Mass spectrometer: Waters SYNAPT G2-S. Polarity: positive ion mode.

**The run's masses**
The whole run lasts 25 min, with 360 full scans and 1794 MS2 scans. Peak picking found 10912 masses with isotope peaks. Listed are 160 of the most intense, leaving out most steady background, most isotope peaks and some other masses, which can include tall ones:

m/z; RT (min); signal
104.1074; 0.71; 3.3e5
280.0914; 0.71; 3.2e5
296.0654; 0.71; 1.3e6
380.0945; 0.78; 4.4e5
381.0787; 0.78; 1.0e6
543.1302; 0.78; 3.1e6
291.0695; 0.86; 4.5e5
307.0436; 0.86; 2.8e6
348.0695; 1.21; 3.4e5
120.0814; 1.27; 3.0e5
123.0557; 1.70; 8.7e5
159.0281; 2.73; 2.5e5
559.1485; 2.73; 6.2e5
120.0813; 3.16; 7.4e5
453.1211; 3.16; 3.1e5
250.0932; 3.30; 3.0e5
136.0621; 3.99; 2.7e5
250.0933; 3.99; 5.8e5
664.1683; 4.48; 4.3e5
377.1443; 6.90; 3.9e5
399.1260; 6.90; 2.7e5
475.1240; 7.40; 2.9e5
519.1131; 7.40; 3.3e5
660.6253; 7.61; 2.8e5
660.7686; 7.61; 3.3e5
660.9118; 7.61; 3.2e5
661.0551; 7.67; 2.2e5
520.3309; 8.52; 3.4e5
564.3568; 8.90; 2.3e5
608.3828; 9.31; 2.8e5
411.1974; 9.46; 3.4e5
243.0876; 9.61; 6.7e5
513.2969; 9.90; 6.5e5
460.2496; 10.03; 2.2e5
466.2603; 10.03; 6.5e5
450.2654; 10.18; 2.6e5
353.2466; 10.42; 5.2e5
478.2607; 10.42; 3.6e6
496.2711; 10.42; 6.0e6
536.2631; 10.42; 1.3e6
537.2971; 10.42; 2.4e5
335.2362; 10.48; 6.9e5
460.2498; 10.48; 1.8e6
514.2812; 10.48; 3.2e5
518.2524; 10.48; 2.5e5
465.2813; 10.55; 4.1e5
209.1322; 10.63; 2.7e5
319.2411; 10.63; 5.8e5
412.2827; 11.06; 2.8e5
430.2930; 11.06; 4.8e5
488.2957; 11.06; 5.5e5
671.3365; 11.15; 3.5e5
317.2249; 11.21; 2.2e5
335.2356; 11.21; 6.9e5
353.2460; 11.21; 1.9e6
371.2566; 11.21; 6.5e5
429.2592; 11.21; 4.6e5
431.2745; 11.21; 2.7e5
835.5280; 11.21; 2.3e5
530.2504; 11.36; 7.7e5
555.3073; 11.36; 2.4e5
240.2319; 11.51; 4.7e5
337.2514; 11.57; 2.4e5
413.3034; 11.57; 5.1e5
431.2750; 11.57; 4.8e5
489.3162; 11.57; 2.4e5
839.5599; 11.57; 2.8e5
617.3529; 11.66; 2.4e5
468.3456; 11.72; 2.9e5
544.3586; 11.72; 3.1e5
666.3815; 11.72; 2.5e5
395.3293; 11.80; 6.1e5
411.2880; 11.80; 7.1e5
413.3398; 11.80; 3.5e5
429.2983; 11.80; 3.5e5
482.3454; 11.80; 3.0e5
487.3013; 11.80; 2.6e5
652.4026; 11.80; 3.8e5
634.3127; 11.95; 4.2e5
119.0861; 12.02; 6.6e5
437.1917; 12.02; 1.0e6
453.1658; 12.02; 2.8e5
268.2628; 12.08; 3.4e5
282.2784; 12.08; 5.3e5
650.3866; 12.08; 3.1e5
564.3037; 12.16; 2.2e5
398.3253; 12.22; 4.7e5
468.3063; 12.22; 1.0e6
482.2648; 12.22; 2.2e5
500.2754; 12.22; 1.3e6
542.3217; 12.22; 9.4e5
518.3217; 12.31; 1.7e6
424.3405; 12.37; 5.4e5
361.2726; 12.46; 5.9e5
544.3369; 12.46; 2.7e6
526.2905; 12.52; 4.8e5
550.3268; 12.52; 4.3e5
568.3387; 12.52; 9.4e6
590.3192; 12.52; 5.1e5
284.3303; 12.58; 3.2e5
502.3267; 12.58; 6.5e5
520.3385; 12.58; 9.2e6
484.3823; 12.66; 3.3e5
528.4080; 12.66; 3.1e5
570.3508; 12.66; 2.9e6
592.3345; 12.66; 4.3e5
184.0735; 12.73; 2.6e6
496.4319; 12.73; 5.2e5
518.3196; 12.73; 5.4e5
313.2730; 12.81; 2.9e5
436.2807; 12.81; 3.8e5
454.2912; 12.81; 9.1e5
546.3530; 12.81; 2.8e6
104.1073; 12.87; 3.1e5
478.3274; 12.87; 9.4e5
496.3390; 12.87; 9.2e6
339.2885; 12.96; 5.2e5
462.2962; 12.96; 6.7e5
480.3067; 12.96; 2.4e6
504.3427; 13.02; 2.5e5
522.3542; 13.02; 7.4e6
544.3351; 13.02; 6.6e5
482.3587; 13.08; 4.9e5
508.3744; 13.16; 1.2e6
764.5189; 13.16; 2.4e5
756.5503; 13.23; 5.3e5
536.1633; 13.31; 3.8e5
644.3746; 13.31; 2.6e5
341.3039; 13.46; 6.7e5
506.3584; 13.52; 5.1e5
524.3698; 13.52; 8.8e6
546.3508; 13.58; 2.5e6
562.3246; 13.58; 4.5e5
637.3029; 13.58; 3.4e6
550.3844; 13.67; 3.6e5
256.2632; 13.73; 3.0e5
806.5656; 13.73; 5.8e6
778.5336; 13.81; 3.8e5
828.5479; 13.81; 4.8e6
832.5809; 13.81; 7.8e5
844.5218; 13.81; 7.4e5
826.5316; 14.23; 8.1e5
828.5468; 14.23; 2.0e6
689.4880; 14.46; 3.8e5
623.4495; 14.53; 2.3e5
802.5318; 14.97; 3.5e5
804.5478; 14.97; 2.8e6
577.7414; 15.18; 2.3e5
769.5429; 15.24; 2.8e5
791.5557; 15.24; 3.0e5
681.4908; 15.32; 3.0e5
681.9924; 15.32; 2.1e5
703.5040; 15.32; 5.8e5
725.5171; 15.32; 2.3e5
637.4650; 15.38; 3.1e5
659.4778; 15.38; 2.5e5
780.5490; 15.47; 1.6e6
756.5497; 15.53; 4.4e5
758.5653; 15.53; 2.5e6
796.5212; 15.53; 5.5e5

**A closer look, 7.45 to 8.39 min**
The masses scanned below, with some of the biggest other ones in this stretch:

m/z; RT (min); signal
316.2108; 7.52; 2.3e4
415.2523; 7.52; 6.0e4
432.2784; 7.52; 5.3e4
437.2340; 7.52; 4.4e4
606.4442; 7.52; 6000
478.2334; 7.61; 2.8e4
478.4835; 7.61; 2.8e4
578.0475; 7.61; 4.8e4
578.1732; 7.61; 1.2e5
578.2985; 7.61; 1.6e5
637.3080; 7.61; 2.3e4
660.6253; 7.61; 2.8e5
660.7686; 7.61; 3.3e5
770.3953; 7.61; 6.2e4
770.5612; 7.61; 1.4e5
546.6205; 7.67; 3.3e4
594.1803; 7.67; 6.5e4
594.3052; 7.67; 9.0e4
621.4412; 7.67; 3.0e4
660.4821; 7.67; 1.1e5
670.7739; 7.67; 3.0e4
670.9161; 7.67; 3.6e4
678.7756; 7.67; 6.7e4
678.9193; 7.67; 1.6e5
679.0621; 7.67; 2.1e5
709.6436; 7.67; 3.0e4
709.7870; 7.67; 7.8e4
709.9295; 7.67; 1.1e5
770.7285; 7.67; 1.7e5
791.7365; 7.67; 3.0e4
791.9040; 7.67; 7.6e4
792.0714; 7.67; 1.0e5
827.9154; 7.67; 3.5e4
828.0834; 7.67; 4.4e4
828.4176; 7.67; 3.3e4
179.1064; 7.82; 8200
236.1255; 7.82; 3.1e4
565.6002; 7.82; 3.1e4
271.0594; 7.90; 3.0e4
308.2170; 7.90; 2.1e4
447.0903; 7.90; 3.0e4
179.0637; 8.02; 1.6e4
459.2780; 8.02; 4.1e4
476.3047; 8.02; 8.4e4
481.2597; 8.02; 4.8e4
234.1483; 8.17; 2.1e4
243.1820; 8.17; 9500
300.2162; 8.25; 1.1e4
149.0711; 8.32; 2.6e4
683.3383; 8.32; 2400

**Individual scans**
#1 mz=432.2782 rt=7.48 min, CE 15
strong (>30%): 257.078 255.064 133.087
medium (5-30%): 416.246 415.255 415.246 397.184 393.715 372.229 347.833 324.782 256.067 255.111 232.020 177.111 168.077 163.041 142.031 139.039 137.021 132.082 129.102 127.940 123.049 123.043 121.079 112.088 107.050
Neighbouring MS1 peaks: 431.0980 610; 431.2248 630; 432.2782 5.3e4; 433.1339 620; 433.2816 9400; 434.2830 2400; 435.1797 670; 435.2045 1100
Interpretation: Composition C18H42NO10+; not identified further. This scan alone may not settle the call.

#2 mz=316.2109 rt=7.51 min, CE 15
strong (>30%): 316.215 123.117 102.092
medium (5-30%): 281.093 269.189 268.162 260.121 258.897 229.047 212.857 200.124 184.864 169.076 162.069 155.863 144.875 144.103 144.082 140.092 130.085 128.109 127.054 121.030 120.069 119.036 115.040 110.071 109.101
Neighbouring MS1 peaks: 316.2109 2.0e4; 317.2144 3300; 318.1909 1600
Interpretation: Ion formula probably C16H30NO5+. The call may need more than this one scan.
Peaks:
316.215 = C16H30NO5+ (precursor)
144.103 = C7H14NO2+
144.082 = C10H10N+
127.054 = C10H7+
123.117 = C9H15+
115.040 = C5H7O3+
109.101 = C8H13+
102.092 = C5H12NO+

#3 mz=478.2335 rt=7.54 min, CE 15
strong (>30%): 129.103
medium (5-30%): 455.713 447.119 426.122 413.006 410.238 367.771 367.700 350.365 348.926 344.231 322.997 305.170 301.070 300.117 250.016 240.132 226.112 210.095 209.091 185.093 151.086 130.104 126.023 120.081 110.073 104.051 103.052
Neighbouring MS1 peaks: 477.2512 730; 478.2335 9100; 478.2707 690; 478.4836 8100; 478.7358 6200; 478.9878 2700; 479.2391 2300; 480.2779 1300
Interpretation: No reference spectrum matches. No formula scored well. Fragments with one fitting formula: 129.103 C6H13N2O+, 120.081 C8H10N+. Possible markers: 120.081 (phenylalanine immonium). The spectrum may be mixed.

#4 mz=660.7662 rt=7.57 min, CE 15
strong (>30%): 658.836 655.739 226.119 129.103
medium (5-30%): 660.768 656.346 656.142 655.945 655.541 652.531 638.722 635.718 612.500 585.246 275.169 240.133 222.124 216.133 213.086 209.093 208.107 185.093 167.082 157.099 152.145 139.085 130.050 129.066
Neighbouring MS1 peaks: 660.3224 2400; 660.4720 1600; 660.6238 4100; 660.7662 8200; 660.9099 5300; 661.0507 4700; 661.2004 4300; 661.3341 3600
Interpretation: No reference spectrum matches. No formula scored well. Fragments with one fitting formula: 130.050 C5H8NO3+, 129.103 C6H13N2O+, 129.066 C5H9N2O2+. The spectrum may be mixed.

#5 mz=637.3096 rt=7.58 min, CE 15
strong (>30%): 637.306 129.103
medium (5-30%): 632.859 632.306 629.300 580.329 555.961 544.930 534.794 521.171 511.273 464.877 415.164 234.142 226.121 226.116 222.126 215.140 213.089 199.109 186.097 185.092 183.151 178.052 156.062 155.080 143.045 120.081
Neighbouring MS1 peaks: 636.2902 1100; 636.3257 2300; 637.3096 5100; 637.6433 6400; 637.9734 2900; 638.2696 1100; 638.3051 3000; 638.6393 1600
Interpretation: Reads as multiply charged ion. Another ion of the same compound would help confirm this. The spectrum may be mixed.

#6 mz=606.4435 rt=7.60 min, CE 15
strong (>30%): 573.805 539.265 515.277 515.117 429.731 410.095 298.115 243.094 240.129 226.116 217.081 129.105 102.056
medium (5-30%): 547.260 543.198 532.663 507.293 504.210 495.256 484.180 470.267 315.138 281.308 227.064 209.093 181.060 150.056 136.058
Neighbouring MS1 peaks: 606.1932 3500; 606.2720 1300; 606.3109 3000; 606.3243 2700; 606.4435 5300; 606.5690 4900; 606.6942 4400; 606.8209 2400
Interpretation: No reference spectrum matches. No formula scored well. Fragments with one fitting formula: 102.056 C4H8NO2+. The spectrum may be mixed.

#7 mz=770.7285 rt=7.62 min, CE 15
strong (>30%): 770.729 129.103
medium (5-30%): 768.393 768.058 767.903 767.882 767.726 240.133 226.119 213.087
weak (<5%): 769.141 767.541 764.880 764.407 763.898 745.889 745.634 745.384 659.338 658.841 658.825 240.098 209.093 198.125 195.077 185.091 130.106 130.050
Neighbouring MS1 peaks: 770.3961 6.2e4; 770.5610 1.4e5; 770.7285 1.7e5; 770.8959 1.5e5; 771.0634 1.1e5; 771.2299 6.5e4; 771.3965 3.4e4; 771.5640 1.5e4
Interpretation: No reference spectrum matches. No formula scored well. Fragments with one fitting formula: 130.050 C5H8NO3+, 129.103 C6H13N2O+. The spectrum may be mixed.

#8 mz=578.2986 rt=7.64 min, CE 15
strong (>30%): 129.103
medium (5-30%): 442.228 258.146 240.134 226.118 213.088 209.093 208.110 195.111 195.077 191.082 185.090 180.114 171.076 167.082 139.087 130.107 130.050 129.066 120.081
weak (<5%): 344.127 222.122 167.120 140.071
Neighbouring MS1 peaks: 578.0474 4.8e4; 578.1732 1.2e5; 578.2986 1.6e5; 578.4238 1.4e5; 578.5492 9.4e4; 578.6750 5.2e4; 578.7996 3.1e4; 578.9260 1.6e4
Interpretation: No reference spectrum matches. No formula scored well. Fragments with one fitting formula: 171.076 C7H11N2O3+, 139.087 C7H11N2O+, 130.050 C5H8NO3+, 129.103 C6H13N2O+, 129.066 C5H9N2O2+, 120.081 C8H10N+. The spectrum may be mixed.

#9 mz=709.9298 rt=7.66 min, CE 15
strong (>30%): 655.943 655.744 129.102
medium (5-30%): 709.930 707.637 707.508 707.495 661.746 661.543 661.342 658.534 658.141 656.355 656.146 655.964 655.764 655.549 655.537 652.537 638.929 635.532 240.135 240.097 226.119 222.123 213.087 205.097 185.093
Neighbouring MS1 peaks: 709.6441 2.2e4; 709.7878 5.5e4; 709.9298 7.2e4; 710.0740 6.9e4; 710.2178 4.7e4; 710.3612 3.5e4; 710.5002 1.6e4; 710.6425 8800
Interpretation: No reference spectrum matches. No formula scored well. Fragments with one fitting formula: 129.102 C6H13N2O+. The spectrum may be mixed.

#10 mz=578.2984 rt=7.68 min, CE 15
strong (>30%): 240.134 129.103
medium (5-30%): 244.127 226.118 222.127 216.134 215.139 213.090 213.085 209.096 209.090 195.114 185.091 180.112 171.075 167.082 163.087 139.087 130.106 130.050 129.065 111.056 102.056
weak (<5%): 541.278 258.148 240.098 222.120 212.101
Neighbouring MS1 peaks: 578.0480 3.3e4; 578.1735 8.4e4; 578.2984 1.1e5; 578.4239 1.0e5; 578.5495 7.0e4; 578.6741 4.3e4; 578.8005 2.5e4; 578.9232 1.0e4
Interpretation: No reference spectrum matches. No formula scored well. Fragments with one fitting formula: 167.082 C8H11N2O2+, 130.050 C5H8NO3+, 129.103 C6H13N2O+, 111.056 C5H7N2O+, 102.056 C4H8NO2+. The spectrum may be mixed.

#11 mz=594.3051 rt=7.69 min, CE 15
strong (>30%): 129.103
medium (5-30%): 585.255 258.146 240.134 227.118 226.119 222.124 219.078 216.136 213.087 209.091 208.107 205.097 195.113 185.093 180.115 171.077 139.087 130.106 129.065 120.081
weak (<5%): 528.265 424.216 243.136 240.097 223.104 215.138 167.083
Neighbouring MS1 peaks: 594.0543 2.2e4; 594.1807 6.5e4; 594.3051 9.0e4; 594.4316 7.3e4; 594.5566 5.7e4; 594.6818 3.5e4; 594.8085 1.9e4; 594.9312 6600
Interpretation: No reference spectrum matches. No formula scored well. Fragments with one fitting formula: 139.087 C7H11N2O+, 129.103 C6H13N2O+, 120.081 C8H10N+. The spectrum may be mixed.

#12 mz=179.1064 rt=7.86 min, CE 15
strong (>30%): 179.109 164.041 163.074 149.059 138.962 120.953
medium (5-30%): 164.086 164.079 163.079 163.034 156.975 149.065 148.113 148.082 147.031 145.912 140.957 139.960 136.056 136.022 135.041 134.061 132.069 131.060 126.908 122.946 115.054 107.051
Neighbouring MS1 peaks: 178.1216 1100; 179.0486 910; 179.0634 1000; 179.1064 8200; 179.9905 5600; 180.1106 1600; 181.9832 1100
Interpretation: Ion formula probably C11H15O2+. Much of the strong signal is not assigned to this ion.

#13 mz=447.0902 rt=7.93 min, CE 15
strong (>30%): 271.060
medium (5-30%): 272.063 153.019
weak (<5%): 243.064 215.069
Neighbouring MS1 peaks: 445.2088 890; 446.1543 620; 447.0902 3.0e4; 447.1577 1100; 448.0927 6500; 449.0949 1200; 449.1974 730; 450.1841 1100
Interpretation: C21H19O11+; most likely C21H18O11 as [M+H]+. No structure assigned.
Peaks:
271.060 = C15H11O5+
153.019 = C7H5O4+
Candidates for C21H18O11 [M+H]+, with the chance of each:
O=C(O)C1OC(Oc2cc(O)c3c(=O)c(-c4ccc(O)cc4)coc3c2)C(O)C(O)C1O 0.16
none of these 0.84

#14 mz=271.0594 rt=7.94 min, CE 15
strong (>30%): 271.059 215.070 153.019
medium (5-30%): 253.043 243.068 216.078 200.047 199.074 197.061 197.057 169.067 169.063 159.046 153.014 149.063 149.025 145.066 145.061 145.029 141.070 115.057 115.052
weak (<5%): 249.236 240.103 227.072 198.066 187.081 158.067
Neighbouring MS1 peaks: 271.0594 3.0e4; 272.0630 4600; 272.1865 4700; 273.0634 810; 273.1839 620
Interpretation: Comes out with scan 13, whose fragments include this mass, so it may be a piece formed before the scan. Without that clue: Ion formula probably C15H11O5+. The call may need more than this one scan.

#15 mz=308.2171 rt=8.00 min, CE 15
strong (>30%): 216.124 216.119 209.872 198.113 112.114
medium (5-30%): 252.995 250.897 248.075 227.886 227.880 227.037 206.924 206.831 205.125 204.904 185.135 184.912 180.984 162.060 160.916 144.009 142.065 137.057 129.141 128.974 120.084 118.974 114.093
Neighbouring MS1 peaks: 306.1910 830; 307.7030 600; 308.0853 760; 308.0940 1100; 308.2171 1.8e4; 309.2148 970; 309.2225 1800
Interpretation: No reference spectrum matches. No formula scored well.

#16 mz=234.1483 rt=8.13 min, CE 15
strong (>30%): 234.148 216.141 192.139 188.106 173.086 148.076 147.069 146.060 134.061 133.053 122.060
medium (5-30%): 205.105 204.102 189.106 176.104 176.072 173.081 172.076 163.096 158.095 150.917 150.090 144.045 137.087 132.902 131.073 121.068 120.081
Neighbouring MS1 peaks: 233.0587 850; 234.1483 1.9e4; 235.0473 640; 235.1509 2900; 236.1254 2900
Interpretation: Composition C14H20NO2+; not identified further.
Peaks:
234.148 = C14H20NO2+ (precursor)
204.102 = C12H14NO2+ (C2H6 lost)
192.139 = C12H18NO+ (C2H2O lost)
176.072 = C10H10NO2+ (C4H10 lost)
172.076 = C11H10NO+
148.076 = C9H10NO+ (C5H10O lost)
146.060 = C9H8NO+ (C5H12O lost)
134.061 = C8H8NO+
133.053 = C8H7NO+•
131.073 = C9H9N+•
122.060 = C7H8NO+
120.081 = C8H10N+

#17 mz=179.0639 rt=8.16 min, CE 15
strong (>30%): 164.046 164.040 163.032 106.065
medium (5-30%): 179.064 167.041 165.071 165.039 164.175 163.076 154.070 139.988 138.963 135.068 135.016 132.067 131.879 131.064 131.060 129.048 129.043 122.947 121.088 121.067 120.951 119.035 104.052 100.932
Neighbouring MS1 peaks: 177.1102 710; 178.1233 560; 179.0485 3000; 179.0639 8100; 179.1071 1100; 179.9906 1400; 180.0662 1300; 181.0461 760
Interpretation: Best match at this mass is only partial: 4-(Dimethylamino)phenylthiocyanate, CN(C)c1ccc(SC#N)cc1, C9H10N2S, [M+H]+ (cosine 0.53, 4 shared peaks). No formula scored well. Fragments with one fitting formula: 106.065 C7H8N+.

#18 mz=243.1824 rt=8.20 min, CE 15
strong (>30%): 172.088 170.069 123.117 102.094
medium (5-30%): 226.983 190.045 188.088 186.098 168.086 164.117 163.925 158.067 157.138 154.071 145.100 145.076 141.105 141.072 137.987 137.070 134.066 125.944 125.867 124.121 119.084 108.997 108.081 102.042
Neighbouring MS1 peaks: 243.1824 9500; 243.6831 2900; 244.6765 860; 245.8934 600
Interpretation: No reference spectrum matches. No formula scored well. Fragments with one fitting formula: 123.117 C9H15+, 108.081 C7H10N+.

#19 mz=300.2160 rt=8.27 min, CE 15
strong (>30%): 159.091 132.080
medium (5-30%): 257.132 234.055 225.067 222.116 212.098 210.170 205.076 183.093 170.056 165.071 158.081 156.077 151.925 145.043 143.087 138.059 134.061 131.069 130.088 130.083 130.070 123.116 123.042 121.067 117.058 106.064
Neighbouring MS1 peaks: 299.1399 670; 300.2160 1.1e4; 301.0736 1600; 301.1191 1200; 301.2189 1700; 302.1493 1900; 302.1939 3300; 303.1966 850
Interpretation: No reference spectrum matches. No formula scored well.

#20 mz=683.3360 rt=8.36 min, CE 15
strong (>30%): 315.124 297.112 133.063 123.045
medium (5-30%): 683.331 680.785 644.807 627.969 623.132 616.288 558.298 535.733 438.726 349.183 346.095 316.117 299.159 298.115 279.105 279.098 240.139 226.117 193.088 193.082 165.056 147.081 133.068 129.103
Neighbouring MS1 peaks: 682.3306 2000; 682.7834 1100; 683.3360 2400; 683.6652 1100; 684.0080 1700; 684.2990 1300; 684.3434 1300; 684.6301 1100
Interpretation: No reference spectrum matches. No formula scored well. Fragments with one fitting formula: 129.103 C6H13N2O+, 123.045 C7H7O2+. The spectrum may be mixed.

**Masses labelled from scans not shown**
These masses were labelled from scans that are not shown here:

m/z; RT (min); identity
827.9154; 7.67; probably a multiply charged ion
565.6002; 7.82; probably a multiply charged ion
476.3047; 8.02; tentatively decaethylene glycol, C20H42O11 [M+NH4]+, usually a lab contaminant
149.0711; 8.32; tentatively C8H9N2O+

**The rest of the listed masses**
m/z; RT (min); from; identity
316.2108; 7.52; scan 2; tentatively C16H30NO5+
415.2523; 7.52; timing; probably [M+H]+ of the molecule that gives 432.2784 (C18H38O10), in a PEG-type series, so probably a contaminant
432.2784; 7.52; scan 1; probably C18H42NO10+, which with 415.2523 and 437.2340 fits [M+NH4]+ of C18H38O10, in a PEG-type series, so probably a contaminant
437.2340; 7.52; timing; probably [M+Na]+ of the molecule that gives 432.2784 (C18H38O10), in a PEG-type series, so probably a contaminant
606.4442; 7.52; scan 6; unassigned
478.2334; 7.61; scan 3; unassigned
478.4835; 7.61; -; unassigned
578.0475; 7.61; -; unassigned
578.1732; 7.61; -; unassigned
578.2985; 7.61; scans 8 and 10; unassigned
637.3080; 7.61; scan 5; probably a multiply charged ion
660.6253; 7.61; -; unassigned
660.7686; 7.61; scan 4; unassigned
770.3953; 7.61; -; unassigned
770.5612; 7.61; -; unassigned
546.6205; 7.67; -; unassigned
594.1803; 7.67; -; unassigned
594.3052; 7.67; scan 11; unassigned
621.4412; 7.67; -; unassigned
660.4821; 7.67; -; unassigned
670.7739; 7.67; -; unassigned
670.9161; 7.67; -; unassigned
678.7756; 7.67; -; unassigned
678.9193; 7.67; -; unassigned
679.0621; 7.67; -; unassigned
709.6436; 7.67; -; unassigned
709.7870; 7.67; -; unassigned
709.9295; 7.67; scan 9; unassigned
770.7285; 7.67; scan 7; unassigned
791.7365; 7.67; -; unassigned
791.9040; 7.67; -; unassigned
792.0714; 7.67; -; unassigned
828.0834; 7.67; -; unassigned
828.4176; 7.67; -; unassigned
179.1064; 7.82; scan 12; tentatively C11H15O2+ (the spectrum may be mixed)
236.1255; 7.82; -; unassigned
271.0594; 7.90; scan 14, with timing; C15H11O5+, probably an in-source fragment of the molecule that gives 447.0903 (C21H18O11)
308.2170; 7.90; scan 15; unassigned
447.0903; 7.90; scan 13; probably C21H18O11 [M+H]+
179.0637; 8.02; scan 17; unassigned
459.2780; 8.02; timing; probably [M+H]+ of the molecule that gives 476.3047 (tentatively decaethylene glycol), usually a lab contaminant
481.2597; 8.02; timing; probably [M+Na]+ of the molecule that gives 476.3047 (tentatively decaethylene glycol), usually a lab contaminant
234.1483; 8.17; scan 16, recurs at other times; C14H20NO2+ (perhaps background, or a peak's tail)
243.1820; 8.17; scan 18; unassigned
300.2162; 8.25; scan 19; unassigned
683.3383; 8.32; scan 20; unassigned

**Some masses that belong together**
- At 7.52 min, 3 masses probably come from one molecule, C18H38O10, in a PEG-type series, so probably a contaminant: 432.2784 [M+NH4]+, 415.2523 [M+H]+ and 437.2340 [M+Na]+.
- At 7.90 min, 2 masses probably come from one molecule, C21H18O11: 447.0903 [M+H]+ and 271.0594 fragment.
- At 8.02 min, 3 masses probably come from one molecule, tentatively decaethylene glycol (C20H42O11), usually a lab contaminant: 476.3047 [M+NH4]+, 459.2780 [M+H]+ and 481.2597 [M+Na]+.